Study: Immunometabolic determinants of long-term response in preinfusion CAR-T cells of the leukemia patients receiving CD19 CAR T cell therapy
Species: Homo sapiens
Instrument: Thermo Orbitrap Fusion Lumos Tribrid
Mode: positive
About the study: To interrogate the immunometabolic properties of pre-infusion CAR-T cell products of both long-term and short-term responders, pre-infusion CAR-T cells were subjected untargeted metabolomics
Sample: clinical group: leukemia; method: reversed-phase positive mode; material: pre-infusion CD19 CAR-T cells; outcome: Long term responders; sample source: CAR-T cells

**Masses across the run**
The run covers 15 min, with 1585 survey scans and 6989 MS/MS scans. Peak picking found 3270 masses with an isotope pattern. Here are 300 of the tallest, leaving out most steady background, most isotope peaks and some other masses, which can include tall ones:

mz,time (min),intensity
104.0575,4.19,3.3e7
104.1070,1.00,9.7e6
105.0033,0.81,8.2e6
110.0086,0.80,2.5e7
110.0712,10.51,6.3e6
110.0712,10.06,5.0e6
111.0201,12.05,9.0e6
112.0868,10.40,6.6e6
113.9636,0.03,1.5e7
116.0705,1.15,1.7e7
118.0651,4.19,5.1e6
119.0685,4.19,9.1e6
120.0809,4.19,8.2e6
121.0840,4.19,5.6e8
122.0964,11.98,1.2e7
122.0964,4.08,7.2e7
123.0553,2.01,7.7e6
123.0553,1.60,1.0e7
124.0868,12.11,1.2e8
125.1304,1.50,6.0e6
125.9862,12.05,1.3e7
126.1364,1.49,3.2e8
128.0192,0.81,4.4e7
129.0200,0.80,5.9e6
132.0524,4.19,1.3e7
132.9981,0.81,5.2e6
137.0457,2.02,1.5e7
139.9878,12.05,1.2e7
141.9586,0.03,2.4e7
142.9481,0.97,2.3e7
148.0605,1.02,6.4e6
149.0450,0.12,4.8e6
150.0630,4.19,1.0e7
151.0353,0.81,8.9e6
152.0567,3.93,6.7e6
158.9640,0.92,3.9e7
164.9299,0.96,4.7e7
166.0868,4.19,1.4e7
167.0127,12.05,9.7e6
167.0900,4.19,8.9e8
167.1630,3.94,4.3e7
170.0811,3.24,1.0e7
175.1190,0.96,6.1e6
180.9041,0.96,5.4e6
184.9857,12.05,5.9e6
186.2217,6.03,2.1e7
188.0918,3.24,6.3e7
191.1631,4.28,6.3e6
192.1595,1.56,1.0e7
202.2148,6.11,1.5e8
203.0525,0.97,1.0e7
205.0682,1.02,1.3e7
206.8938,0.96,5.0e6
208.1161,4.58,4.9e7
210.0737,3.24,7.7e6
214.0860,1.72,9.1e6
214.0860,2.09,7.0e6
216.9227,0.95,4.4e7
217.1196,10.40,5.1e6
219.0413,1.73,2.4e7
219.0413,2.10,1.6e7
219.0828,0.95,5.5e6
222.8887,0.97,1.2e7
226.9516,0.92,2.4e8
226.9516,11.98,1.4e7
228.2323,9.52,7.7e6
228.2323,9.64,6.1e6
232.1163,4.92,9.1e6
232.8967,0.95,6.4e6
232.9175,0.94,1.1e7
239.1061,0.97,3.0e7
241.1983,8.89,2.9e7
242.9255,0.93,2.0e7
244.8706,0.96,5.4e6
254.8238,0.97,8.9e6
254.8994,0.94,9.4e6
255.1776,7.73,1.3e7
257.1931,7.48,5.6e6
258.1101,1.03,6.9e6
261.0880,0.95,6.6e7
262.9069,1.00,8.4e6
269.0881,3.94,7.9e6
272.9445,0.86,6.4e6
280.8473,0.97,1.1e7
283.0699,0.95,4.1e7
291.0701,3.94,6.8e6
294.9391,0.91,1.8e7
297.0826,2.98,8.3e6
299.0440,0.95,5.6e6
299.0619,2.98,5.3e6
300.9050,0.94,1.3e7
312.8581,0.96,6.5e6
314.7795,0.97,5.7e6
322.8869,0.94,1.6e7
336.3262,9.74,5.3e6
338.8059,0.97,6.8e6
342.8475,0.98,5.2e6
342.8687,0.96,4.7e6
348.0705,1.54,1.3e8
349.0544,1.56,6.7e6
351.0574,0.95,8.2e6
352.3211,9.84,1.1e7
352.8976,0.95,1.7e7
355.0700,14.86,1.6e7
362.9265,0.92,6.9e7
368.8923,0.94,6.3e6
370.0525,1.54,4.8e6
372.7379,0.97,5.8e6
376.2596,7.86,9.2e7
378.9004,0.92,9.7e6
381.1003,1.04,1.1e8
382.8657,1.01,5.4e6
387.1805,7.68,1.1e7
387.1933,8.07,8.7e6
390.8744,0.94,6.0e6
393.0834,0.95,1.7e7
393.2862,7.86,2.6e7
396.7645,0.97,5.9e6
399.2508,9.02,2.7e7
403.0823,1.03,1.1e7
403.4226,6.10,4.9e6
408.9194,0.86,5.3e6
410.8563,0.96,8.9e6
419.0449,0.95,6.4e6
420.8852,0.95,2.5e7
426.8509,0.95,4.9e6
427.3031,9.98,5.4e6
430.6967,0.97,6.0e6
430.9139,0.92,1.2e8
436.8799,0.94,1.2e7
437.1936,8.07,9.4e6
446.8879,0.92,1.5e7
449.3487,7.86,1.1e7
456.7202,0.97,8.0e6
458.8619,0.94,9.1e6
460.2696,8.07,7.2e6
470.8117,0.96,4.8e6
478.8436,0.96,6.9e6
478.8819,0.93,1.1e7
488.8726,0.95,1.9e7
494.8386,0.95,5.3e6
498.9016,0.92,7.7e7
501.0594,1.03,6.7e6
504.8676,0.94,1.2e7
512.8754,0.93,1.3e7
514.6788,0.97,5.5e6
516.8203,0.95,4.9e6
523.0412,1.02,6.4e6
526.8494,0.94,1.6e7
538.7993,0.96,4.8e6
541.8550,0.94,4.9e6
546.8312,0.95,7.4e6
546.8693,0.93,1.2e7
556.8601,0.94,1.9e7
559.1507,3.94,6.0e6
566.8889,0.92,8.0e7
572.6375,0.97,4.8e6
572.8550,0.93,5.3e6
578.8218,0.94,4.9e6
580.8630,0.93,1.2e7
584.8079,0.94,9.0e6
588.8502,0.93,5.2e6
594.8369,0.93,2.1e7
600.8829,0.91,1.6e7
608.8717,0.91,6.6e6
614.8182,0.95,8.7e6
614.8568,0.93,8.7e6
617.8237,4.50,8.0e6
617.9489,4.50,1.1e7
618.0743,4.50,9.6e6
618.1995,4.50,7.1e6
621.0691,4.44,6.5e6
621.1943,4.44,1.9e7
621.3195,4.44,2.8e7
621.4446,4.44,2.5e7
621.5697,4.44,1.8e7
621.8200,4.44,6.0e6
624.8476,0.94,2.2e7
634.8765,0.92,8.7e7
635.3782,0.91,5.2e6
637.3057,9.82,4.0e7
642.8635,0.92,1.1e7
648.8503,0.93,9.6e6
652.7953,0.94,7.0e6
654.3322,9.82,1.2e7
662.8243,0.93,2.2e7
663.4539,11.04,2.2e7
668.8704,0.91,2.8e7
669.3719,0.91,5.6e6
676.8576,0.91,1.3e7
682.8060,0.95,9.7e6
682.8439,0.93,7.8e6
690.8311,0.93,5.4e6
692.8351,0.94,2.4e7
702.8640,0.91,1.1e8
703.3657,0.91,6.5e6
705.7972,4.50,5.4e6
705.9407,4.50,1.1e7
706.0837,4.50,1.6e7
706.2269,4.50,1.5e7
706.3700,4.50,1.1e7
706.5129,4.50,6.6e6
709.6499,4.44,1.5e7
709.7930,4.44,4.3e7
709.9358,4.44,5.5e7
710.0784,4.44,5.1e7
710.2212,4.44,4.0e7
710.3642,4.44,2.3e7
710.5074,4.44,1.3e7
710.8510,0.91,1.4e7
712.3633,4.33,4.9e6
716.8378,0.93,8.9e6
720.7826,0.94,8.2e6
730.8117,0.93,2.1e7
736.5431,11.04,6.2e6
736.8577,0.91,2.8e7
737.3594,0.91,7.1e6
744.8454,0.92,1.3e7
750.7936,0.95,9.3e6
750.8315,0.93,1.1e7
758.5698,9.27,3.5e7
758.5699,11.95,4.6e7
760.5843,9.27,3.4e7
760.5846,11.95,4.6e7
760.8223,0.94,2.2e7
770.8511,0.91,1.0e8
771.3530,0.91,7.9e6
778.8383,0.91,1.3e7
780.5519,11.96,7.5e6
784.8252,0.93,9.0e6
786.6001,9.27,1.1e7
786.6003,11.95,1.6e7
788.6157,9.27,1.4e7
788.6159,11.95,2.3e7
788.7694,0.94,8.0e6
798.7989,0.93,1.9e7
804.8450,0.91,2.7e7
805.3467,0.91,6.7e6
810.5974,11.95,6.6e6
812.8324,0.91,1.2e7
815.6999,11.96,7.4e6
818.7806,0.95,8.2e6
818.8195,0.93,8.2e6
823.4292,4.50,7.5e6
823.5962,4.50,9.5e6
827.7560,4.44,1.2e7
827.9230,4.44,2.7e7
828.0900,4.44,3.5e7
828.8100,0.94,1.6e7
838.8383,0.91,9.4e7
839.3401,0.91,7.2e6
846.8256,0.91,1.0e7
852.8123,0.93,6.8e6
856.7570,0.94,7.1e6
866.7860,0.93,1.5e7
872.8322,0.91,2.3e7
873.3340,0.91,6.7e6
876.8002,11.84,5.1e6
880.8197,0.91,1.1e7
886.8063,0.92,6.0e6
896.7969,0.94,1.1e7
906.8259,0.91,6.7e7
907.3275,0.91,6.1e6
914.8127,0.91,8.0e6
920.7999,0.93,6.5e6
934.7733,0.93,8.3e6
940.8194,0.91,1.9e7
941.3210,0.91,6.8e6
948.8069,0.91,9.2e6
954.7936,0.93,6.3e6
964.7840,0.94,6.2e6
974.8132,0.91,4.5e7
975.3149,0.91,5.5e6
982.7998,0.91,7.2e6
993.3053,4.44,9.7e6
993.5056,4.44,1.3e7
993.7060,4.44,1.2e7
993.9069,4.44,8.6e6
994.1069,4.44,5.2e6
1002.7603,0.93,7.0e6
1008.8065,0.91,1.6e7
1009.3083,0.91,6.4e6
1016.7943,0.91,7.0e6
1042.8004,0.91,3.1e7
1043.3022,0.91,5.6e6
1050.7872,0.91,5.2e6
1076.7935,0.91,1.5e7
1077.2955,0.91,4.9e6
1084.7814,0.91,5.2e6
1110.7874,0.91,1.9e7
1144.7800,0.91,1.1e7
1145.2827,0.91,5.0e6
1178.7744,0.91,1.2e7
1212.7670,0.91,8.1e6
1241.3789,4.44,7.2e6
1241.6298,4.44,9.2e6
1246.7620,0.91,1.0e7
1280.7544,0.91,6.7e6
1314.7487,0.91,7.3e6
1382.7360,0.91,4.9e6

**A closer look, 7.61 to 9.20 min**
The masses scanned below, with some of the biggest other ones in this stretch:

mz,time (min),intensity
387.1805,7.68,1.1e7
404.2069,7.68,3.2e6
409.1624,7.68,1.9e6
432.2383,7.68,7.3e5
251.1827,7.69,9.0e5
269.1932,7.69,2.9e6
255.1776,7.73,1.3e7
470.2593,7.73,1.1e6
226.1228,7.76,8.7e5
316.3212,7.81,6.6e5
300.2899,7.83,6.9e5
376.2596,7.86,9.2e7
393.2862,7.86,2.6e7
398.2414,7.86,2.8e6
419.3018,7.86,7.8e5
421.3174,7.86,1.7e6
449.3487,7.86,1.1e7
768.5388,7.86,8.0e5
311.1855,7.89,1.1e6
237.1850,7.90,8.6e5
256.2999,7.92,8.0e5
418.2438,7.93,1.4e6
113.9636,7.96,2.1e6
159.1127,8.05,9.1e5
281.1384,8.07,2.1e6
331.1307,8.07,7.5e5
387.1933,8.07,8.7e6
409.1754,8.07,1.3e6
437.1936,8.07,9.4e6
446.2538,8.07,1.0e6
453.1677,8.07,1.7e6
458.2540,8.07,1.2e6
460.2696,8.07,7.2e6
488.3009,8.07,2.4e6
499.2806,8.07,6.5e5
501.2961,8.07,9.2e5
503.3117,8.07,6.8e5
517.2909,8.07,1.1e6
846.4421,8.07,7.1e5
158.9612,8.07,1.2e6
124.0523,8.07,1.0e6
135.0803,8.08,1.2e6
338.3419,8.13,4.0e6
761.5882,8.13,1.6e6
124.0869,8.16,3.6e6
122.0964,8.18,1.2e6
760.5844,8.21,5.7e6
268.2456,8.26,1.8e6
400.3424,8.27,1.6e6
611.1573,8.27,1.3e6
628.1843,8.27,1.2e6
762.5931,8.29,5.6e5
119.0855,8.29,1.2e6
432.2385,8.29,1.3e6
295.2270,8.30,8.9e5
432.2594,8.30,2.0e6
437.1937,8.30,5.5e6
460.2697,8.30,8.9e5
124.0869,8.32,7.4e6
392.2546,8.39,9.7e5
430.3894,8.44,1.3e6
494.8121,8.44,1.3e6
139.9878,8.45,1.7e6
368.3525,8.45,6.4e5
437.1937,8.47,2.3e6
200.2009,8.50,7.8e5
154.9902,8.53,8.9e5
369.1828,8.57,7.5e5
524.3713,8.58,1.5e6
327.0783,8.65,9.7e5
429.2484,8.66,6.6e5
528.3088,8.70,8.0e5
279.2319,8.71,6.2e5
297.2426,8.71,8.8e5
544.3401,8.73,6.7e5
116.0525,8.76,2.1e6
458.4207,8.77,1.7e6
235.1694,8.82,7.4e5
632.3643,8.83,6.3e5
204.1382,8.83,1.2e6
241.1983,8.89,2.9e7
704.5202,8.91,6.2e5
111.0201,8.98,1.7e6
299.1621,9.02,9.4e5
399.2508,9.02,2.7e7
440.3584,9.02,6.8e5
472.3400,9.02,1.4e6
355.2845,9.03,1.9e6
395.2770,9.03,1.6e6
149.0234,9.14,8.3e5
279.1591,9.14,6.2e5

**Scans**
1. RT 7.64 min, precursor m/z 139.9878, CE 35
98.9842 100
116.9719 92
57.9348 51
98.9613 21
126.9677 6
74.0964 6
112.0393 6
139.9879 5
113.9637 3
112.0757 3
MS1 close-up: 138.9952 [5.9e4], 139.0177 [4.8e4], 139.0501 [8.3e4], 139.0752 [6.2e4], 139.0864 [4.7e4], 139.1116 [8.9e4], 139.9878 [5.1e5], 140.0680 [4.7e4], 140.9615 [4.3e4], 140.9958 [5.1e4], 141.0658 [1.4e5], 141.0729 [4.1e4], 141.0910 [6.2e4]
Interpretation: Likely inorganic or metal-containing ion. (p = 0.80)

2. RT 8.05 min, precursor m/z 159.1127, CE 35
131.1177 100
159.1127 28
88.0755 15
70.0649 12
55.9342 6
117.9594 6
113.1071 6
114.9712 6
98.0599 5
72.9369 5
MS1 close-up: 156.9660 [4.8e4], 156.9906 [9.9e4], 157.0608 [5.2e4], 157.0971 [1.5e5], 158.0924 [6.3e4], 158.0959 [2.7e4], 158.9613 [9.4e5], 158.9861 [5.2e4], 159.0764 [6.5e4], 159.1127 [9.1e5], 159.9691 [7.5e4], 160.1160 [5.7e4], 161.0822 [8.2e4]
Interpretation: Likely 4-(2-hydroxyethyl)piperazine-1-carbaldehyde, O=CN1CCN(CCO)CC1 (C7H14N2O2, [M+H]+). (p = 0.72) Likely class: Diazinanes. The spectrum may be mixed.
Peak formulas, by exact mass:
  70.0649 = C4H8N+ (C3H7NO2 lost)
  88.0755 = C4H10NO+ (C3H5NO lost)
  98.0599 = C5H8NO+ (C2H7NO lost)
  113.1071 = C6H13N2+ (CH2O2 lost)
  131.1177 = C6H15N2O+ (CO lost)
  159.1127 = C7H15N2O2+ precursor
Possible structures for C7H14N2O2 [M+H]+ (probability):
  4-(2-hydroxyethyl)piperazine-1-carbaldehyde, O=CN1CCN(CCO)CC1: 72%
  1-(2-hydroxyethyl)-3-methylpiperazin-2-one, CC1NCCN(CCO)C1=O: 3%
  not listed: 25%

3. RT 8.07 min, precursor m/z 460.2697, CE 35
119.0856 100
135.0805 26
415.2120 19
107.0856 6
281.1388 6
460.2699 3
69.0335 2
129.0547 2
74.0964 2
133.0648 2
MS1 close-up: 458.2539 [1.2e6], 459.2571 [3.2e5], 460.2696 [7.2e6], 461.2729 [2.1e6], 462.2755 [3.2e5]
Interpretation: Level 4: C26H38NO6+.
Peak formulas, by exact mass:
  107.0856 = C8H11+
  119.0856 = C9H11+
  135.0805 = C9H11O+
  281.1388 = C15H21O5+
  415.2120 = C24H31O6+ (C2H7N lost)
  460.2699 = C26H38NO6+ precursor

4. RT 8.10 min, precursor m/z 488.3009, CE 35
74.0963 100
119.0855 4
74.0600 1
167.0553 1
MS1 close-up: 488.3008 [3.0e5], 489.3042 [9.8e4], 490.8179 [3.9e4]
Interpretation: The ion is C28H42NO6+. (p = 0.96).
Peak formulas, by exact mass:
  74.0963 = C4H12N+

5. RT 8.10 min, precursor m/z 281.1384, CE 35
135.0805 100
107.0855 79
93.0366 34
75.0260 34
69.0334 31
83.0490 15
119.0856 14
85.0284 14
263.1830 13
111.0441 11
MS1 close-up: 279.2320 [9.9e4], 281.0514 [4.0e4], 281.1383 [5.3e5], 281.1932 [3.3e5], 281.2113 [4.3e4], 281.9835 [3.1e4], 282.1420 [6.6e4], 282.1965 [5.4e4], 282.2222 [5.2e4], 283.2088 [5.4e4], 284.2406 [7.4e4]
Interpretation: The ion is C15H21O5+. (p = 0.98).
Peak formulas, by exact mass:
  69.0334 = C4H5O+
  83.0490 = C5H7O+
  85.0284 = C4H5O2+
  107.0855 = C8H11+
  111.0441 = C6H7O2+
  119.0856 = C9H11+
  135.0805 = C9H11O+

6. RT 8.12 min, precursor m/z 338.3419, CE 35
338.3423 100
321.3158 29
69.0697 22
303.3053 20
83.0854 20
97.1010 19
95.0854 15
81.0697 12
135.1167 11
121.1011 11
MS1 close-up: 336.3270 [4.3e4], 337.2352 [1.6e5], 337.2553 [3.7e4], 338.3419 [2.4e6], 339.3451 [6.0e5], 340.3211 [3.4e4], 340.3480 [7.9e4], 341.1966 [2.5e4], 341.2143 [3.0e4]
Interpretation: [M+H]+ of FA 22:1 amide, C22H43NO; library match, given at the level the spectrum supports. The chain is known only by its carbons and double bonds.
Peak formulas, by exact mass:
  69.0697 = C5H9+
  81.0697 = C6H9+
  83.0854 = C6H11+
  95.0854 = C7H11+
  97.1010 = C7H13+
  121.1011 = C9H13+
  135.1167 = C10H15+
  303.3053 = C22H39+ (H2O + NH3 lost)
  321.3158 = C22H41O+ (NH3 lost)
  338.3423 = C22H44NO+ precursor

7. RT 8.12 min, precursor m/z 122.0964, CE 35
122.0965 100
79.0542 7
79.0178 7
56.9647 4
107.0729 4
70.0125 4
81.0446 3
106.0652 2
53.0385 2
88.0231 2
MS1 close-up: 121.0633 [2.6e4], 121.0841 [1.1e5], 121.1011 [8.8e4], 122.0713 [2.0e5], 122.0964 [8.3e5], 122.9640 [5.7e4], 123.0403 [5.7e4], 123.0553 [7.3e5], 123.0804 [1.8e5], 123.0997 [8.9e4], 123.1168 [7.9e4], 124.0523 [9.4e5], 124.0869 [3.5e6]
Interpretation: Ion C8H12N+, likely [M+H]+ of C8H11N; structure open.

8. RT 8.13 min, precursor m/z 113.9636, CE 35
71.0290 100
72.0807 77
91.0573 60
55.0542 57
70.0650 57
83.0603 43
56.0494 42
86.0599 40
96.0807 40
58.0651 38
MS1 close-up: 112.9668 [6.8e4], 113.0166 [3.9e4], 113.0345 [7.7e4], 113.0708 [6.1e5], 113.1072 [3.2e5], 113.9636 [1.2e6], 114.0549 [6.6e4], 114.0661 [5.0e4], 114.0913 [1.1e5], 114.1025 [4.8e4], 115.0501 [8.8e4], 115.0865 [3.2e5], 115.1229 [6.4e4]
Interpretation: Formula: undetermined. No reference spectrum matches.

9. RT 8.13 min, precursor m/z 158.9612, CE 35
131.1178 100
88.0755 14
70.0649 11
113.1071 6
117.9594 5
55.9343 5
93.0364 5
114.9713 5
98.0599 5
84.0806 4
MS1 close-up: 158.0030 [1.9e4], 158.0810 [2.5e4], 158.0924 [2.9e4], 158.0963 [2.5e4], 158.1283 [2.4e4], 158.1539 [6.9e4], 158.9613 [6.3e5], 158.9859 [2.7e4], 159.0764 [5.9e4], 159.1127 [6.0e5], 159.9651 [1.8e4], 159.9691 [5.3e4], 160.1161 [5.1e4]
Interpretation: Probably not a sample metabolite as such: iron adduct ion, FeC3H5NO3+. This scan alone may not settle the call. (p = 0.95) The spectrum may be mixed.

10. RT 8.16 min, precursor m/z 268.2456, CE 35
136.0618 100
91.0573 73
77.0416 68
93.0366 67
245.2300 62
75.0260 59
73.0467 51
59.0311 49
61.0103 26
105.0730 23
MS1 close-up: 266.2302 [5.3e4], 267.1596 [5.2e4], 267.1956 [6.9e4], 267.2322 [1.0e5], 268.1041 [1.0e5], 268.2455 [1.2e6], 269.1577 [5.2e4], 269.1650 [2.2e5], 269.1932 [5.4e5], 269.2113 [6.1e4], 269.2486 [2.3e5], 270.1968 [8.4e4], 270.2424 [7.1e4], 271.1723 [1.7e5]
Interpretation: Formula: undetermined. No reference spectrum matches.

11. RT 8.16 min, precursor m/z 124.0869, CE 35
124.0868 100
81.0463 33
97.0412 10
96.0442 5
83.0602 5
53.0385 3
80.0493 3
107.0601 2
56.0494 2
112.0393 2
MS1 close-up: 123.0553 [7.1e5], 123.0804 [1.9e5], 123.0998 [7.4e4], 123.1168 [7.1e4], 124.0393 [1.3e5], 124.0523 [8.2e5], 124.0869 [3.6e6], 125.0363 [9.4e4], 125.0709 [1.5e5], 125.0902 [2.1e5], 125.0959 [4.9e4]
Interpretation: Ion C6H10N3+, likely [M+H]+ of C6H9N3; structure open.

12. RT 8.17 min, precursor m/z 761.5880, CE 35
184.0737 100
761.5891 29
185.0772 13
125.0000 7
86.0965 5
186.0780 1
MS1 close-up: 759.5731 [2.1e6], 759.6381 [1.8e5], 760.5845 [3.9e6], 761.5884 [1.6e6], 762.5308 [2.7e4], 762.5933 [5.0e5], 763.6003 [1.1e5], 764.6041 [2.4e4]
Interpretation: Probably PC 34:1, C42H82NO8P, as [M+H]+. The selected precursor is its M+1 isotope peak. (p = 0.87)

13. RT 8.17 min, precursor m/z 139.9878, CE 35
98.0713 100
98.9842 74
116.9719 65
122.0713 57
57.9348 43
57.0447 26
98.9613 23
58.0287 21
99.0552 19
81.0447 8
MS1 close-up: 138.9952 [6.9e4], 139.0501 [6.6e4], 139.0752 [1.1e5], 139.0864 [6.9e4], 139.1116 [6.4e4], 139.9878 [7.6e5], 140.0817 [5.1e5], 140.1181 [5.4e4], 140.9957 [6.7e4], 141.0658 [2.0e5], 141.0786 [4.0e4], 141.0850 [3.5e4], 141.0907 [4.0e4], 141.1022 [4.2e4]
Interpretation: Likely inorganic or metal-containing ion. This scan alone may not settle the call. (p = 0.78)

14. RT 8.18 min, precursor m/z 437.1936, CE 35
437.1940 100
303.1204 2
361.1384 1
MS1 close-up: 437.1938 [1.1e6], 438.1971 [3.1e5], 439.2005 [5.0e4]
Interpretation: The ion is C24H30NaO6+. This scan alone may not settle the call. (p = 0.91).
Peak formulas, by exact mass:
  303.1204 = C15H20NaO5+
  437.1940 = C24H30NaO6+ precursor
Possible structures for C24H30O6 [M+Na]+ (probability):
  Dimethyldibenzylidene sorbitol, Cc1ccc(C2OC3COC(c4ccc(C)c(C)c4)OC3C(C(O)CO)O2)cc1C: 19%
  CCc1ccc(C2OC3COC(c4ccc(CC)cc4)OC3C(C(O)CO)O2)cc1: 11%
  not listed: 70%

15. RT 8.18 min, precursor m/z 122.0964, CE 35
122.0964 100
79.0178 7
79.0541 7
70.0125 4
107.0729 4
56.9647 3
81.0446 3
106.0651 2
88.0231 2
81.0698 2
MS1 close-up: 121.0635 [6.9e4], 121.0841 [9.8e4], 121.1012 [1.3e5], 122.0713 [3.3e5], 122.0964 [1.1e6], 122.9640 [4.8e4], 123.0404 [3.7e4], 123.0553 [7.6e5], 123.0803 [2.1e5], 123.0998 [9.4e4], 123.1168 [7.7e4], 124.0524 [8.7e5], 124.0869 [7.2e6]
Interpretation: Ion C8H12N+, likely [M+H]+ of C8H11N; structure open.

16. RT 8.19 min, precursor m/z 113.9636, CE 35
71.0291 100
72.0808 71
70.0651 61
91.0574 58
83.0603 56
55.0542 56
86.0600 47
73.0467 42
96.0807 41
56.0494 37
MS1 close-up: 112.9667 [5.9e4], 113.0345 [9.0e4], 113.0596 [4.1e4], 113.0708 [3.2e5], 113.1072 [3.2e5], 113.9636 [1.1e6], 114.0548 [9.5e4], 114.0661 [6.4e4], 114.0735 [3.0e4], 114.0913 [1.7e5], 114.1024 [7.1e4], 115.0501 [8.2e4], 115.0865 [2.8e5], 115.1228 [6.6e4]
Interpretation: Formula: undetermined. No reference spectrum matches.

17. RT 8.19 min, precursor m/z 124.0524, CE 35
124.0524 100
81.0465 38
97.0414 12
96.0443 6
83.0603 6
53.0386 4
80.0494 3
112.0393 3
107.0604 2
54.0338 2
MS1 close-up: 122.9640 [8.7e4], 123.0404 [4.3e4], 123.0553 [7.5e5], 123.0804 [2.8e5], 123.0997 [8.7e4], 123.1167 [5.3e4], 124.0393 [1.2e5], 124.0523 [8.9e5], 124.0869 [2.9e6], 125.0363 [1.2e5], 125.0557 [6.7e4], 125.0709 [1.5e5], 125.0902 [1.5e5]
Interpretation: Mass differences fit HCN to 97.0414, HNCO to 81.0465. Low-mass fragments fit 96.0443 C5H6NO+, 80.0494 C5H6N+, 54.0338 C3H4N+, 53.0386 C4H5+. Candidate ion formulas, none certain: C3H11NO2P+, score 0.14. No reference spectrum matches. The spectrum may be mixed.

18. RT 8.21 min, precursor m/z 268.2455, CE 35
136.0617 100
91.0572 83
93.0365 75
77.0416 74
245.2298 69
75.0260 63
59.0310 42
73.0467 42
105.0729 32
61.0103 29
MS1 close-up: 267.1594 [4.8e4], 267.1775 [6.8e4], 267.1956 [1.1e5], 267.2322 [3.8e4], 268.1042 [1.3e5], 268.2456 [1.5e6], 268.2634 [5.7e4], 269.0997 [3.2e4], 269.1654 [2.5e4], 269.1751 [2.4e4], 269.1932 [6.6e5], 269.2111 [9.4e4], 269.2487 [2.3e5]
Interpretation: Formula: undetermined. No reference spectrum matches.

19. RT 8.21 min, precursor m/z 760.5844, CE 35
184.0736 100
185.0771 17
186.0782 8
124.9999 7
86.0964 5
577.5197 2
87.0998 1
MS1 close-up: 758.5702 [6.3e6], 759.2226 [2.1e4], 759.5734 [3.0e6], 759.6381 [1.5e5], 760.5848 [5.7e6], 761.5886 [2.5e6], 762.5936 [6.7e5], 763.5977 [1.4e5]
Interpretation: Lipid: PC 34:1 (C42H82NO8P, [M+H]+). Sum composition; the individual chains are not resolved.
Peak formulas, by exact mass:
  86.0964 = C5H12N+
  124.9999 = C2H6O4P+
  184.0736 = C5H15NO4P+

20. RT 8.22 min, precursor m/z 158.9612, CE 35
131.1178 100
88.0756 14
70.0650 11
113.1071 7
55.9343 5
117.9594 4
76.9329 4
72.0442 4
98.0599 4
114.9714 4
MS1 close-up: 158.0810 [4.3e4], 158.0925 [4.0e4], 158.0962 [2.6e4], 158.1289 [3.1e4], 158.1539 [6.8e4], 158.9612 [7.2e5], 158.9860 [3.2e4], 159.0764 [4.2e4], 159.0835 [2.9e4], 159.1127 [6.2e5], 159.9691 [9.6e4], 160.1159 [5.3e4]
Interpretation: Probably not a sample metabolite as such: iron adduct ion, FeC3H5NO3+. This scan alone may not settle the call. (p = 0.95) The spectrum may be mixed.

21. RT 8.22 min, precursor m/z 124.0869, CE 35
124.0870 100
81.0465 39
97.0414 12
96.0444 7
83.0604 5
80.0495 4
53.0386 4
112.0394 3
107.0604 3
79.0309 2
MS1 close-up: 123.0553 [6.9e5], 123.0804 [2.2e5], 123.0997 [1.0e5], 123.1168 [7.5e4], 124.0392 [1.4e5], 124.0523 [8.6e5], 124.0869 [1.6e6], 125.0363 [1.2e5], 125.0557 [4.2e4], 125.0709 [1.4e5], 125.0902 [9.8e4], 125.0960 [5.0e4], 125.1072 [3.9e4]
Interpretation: Ion C6H10N3+, likely [M+H]+ of C6H9N3; structure open.

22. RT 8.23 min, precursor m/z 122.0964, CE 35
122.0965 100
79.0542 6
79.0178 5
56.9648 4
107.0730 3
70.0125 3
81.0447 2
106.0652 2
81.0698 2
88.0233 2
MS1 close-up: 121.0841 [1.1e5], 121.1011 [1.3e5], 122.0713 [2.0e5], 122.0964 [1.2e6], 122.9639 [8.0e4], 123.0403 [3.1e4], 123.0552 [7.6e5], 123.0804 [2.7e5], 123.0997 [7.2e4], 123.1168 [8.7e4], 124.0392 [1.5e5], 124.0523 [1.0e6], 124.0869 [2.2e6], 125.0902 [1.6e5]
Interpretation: The ion is C8H12N+.

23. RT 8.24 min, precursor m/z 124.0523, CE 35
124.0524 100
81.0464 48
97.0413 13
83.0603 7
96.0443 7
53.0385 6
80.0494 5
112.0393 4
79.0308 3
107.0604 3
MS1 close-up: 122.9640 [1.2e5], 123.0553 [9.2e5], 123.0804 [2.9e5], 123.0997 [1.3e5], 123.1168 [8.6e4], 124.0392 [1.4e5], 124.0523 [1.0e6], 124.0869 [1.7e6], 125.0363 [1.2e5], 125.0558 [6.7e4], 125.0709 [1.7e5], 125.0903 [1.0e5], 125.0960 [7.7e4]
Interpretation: Mass differences fit HNCO to 81.0464. Low-mass fragments fit 96.0443 C5H6NO+, 80.0494 C5H6N+, 53.0385 C4H5+. Candidate ion formulas, none certain: C3H11NO2P+, score 0.26. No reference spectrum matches. The spectrum may be mixed.

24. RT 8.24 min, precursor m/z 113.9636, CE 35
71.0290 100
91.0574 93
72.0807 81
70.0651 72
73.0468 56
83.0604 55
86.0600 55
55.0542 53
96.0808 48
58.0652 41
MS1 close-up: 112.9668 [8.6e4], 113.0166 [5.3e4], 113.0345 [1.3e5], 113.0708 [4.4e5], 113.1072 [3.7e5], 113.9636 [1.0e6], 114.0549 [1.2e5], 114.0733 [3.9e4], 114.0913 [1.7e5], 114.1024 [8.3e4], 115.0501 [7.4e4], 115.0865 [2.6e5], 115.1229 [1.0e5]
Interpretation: Formula: undetermined. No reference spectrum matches.

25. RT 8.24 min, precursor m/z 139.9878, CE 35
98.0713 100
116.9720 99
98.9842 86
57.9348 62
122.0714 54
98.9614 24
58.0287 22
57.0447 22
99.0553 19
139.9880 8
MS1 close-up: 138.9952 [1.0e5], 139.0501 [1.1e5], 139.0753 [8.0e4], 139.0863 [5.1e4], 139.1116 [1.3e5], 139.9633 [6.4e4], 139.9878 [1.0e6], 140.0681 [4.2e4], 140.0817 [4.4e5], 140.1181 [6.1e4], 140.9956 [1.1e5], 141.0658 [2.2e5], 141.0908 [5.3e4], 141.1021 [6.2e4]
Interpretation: Likely inorganic or metal-containing ion. This scan alone may not settle the call. (p = 0.78)

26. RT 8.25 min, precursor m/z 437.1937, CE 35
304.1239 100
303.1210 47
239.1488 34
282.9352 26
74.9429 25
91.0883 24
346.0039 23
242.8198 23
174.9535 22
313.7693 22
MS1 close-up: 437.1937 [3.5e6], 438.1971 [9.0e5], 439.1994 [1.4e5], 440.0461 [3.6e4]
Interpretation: The ion is C24H30NaO6+. This scan alone may not settle the call. Much of the strong signal is not assigned to this ion.

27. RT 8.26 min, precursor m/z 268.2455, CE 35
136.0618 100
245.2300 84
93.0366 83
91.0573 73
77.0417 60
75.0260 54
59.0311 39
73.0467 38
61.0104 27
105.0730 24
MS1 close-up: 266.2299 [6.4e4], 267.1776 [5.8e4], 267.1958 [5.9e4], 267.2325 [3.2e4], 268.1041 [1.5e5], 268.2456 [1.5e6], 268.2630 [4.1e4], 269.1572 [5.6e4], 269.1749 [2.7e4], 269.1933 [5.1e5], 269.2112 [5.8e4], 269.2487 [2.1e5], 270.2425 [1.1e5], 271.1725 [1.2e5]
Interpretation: Formula: undetermined. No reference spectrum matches.

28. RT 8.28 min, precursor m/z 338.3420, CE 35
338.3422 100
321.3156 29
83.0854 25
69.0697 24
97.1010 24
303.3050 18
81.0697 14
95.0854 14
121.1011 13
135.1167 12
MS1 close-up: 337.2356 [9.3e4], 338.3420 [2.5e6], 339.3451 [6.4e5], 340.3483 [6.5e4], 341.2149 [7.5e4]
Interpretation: Ion C22H44NO+, likely [M+H]+ of C22H43NO; structure open. (p = 0.96).
Peak formulas, by exact mass:
  69.0697 = C5H9+
  81.0697 = C6H9+
  83.0854 = C6H11+
  95.0854 = C7H11+
  97.1010 = C7H13+
  121.1011 = C9H13+
  135.1167 = C10H15+
  303.3050 = C22H39+ (H2O + NH3 lost)
  321.3156 = C22H41O+ (NH3 lost)
  338.3422 = C22H44NO+ precursor

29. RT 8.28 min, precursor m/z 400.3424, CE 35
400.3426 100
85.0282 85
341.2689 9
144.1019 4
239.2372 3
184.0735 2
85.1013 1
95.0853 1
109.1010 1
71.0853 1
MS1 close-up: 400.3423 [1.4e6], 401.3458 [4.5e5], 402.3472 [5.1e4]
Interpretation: Fragments are those of a acylcarnitine. Mass fits CAR 16:0, C23H45NO4, as [M+H]+.
Peak formulas, by exact mass:
  85.0282 = C4H5O2+
  144.1019 = C7H14NO2+
  341.2689 = C20H37O4+ (C3H9N lost)
  400.3426 = C23H46NO4+ precursor

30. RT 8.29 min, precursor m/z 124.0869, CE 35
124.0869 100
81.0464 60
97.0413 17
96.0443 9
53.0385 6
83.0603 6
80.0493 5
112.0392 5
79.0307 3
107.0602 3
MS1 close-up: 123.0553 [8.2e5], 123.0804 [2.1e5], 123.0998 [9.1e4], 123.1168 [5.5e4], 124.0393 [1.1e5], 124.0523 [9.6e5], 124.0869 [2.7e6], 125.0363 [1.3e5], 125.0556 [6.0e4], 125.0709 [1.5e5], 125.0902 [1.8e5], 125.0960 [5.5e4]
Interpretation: Ion C6H10N3+, likely [M+H]+ of C6H9N3; structure open.

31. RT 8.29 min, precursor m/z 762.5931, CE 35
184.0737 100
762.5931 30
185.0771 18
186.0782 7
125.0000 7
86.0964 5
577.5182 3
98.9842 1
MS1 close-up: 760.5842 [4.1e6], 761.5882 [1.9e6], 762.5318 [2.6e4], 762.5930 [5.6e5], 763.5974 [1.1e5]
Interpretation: Probably PC 34:1, C42H82NO8P, as [M+H]+. The selected precursor is its M+2 isotope peak. (p = 0.87)

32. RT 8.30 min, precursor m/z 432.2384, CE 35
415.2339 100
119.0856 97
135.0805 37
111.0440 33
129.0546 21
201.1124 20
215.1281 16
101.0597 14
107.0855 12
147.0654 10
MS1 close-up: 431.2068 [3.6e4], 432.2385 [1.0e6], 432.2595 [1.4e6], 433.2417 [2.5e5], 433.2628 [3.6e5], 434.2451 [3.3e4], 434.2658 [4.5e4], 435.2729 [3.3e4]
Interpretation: Best ion formula, uncertain: C24H34NO6+. (p = 0.63) The spectrum may be mixed.
Peak formulas, by exact mass:
  101.0597 = C5H9O2+
  107.0855 = C8H11+
  111.0440 = C6H7O2+
  119.0856 = C9H11+
  129.0546 = C6H9O3+
  135.0805 = C9H11O+
  147.0654 = C6H11O4+
  201.1124 = C10H17O4+
  215.1281 = C11H19O4+
  415.2339 = C24H33NO5+•

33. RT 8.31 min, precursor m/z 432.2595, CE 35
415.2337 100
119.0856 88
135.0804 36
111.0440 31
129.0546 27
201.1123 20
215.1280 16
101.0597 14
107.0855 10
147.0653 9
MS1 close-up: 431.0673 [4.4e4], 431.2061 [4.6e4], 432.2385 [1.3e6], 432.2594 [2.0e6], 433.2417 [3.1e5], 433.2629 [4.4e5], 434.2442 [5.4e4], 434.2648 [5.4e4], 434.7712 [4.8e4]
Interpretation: Ion C21H38NO8+, likely [M+NH4]+ of C21H34O8; structure open. (p = 0.96).
Peak formulas, by exact mass:
  101.0597 = C5H9O2+
  107.0855 = C8H11+
  111.0440 = C6H7O2+
  119.0856 = C9H11+
  129.0546 = C6H9O3+
  135.0804 = C9H11O+
  147.0653 = C6H11O4+
  201.1123 = C10H17O4+
  215.1280 = C11H19O4+
  415.2337 = C21H35O8+ (NH3 lost)

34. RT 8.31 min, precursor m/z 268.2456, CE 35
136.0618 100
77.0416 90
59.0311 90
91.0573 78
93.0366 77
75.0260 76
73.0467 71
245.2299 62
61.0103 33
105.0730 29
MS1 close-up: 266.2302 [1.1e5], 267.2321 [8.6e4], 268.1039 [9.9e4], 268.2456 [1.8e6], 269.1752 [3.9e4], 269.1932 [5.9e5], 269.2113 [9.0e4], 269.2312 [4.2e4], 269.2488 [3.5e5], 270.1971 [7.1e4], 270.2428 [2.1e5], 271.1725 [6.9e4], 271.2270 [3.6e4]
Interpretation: Formula: undetermined. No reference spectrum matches.

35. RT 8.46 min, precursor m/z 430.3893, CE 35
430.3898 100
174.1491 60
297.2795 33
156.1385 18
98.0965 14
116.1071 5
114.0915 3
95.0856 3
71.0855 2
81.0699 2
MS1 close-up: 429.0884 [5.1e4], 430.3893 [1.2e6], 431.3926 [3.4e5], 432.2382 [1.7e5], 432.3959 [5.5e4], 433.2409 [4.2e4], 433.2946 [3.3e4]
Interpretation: Ion C25H52NO4+, likely [M+H]+ of C25H51NO4; structure open. (p = 0.95).
Peak formulas, by exact mass:
  71.0855 = C5H11+
  95.0856 = C7H11+
  98.0965 = C6H12N+
  114.0915 = C6H12NO+
  116.1071 = C6H14NO+
  156.1385 = C9H18NO+
  174.1491 = C9H20NO2+
  297.2795 = C19H37O2+
  430.3898 = C25H52NO4+ precursor
Possible structures for C25H51NO4 [M+H]+ (probability):
  CCCCCCCCCCCCCCCC(=O)OC(C)CN(CC(C)O)CC(C)O (in silico): 19%
  not listed: 81%

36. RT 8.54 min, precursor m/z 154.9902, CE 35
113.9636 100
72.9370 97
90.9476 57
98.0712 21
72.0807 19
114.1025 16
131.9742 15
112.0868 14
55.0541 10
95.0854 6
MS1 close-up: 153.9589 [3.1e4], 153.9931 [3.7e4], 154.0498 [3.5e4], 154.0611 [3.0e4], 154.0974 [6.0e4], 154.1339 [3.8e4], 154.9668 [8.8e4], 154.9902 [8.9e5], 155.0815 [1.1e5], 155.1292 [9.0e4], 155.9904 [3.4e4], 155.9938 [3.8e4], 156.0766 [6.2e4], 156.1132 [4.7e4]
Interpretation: Formula: undetermined. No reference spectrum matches.

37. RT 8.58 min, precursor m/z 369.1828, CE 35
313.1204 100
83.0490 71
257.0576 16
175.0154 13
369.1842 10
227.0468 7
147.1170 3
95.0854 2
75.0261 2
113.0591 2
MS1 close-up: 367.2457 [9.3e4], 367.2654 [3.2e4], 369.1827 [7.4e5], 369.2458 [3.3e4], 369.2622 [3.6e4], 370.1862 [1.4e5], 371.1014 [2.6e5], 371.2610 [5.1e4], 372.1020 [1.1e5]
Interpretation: Mass differences fit C4H8 to 313.1204. Candidate ion formulas, none certain: C19H30O5P+, score 0.77. The first would be C19H29O5P as [M+H]+. Assuming C19H30O5P+: fragments: 313.1204 C15H22O5P+, 257.0576 C11H14O5P+, 227.0468 C10H12O4P+, 175.0154 C6H8O4P+, 83.0490 C5H7O+. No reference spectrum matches.

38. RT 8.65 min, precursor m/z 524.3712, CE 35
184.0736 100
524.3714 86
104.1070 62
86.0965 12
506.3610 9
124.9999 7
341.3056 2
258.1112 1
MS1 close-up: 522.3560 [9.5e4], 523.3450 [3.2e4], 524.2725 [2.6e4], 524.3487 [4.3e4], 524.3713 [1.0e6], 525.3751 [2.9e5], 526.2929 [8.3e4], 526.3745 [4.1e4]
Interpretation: LPC 18:0, C26H54NO7P, [M+H]+; lysophosphatidylcholine by its class-specific fragments. The spectrum gives chain length, not branching or attachment site.
Peak formulas, by exact mass:
  86.0965 = C5H12N+
  104.1070 = C5H14NO+
  124.9999 = C2H6O4P+
  184.0736 = C5H15NO4P+
  506.3610 = C26H53NO6P+ (H2O lost)
  524.3714 = C26H55NO7P+ precursor

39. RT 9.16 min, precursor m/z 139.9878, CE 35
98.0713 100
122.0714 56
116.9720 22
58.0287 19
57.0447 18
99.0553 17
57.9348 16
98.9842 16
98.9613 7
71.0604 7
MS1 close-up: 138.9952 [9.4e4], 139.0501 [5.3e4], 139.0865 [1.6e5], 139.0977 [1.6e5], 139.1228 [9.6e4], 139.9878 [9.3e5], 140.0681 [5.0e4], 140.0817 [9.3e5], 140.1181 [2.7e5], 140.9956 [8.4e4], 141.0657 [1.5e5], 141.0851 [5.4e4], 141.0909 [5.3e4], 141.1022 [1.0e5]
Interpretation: Likely inorganic or metal-containing ion. This scan alone may not settle the call. (p = 0.78) The spectrum may be mixed.

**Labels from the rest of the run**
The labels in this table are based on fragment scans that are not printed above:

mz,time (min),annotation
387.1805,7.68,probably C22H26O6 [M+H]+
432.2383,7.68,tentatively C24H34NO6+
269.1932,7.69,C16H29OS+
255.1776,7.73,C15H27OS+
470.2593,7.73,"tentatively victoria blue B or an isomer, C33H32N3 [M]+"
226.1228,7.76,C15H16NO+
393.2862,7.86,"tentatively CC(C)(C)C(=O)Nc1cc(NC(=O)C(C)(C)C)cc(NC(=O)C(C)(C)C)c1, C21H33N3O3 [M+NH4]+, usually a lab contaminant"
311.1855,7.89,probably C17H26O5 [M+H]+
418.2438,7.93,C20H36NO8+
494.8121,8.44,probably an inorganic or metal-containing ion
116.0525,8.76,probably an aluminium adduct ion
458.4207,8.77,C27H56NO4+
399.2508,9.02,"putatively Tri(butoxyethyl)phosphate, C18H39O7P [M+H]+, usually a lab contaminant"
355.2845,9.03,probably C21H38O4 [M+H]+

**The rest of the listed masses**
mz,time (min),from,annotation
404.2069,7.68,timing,probably [M+NH4]+ of the molecule that gives 387.1805 (C22H26O6)
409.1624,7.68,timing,probably [M+Na]+ of the molecule that gives 387.1805 (C22H26O6)
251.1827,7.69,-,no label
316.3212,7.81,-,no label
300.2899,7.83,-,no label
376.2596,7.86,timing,"probably [M+H]+ of the molecule that gives 393.2862 (C21H33N3O3), usually a lab contaminant"
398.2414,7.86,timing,"probably [M+Na]+ of the molecule that gives 393.2862 (C21H33N3O3), usually a lab contaminant"
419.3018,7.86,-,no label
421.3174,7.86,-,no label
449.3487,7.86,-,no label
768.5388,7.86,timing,"probably [2M+NH4]+ of the molecule that gives 393.2862 (C21H33N3O3), usually a lab contaminant"
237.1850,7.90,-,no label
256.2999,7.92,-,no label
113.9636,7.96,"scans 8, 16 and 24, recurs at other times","no label (perhaps background, or a peak's tail)"
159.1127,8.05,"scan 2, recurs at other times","likely 4-(2-hydroxyethyl)piperazine-1-carbaldehyde, C7H14N2O2 [M+H]+ (the spectrum may be mixed), usually a lab contaminant (perhaps background, or a peak's tail)"
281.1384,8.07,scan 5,C15H21O5+
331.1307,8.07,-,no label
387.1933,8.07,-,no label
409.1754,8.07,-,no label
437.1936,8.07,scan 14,"probably C24H30NaO6+, which with 453.1677 and 846.4421 fits [M+Na]+ of C24H30O6"
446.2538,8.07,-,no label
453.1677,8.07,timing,probably [M+K]+ of the molecule that gives 437.1936 (C24H30O6)
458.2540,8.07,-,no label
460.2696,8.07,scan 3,C26H38NO6+
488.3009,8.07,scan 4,C28H42NO6+
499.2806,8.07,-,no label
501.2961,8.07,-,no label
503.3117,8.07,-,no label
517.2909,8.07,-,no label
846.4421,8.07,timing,probably [2M+NH4]+ of the molecule that gives 437.1936 (C24H30O6)
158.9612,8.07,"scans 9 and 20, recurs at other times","probably an iron adduct ion (perhaps background, or a peak's tail)"
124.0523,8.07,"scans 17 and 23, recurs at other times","no label (perhaps background, or a peak's tail)"
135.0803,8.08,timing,probably an in-source fragment of the molecule that gives 460.2696 (C26H38NO6+)
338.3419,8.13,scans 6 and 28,"putatively FA 22:1 amide, C22H43NO [M+H]+, usually a lab contaminant"
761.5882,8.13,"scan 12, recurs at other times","perhaps an isotope peak of C42H83NO8P+ (perhaps background, or a peak's tail)"
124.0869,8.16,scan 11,probably C6H9N3 [M+H]+
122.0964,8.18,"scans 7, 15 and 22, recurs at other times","probably C8H11N [M+H]+ (perhaps background, or a peak's tail)"
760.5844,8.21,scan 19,"PC 34:1, C42H82NO8P [M+H]+"
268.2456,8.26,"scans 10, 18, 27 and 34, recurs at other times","no label (perhaps background, or a peak's tail)"
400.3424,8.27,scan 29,"CAR 16:0, C23H45NO4 [M+H]+"
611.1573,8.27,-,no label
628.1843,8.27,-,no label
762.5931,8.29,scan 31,perhaps an isotope peak of C42H83NO8P+
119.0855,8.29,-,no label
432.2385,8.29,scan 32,tentatively C24H34NO6+ (the spectrum may be mixed)
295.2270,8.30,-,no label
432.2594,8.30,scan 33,probably C21H34O8 [M+NH4]+
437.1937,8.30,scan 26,probably C24H30NaO6+ (the spectrum may be mixed)
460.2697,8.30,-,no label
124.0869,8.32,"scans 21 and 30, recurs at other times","probably C6H9N3 [M+H]+ (perhaps background, or a peak's tail)"
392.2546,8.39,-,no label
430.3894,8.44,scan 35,probably C25H51NO4 [M+H]+
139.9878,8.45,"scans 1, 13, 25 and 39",probably an inorganic or metal-containing ion
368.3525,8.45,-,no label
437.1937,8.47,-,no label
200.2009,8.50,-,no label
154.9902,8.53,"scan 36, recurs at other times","no label (perhaps background, or a peak's tail)"
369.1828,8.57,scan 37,no label
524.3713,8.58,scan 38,"LPC 18:0, C26H54NO7P [M+H]+"
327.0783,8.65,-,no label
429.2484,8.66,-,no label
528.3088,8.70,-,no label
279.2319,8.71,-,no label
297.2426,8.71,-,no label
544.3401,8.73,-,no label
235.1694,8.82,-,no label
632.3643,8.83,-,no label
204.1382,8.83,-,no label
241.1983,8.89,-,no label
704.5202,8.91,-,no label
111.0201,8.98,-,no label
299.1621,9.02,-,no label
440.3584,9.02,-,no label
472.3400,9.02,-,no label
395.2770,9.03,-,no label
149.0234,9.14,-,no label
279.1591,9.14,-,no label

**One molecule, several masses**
- At 7.68 min, 3 masses probably come from one molecule, C22H26O6: 387.1805 [M+H]+, 409.1624 [M+Na]+ and 404.2069 [M+NH4]+.
- At 7.86 min, 4 masses probably come from one molecule, tentatively CC(C)(C)C(=O)Nc1cc(NC(=O)C(C)(C)C)cc(NC(=O)C(C)(C)C)c1 (C21H33N3O3), usually a lab contaminant: 393.2862 [M+NH4]+, 376.2596 [M+H]+, 398.2414 [M+Na]+ and 768.5388 [2M+NH4]+.
- At 8.07 min, 3 masses probably come from one molecule, C24H30O6: 437.1936 [M+Na]+, 453.1677 [M+K]+ and 846.4421 [2M+NH4]+.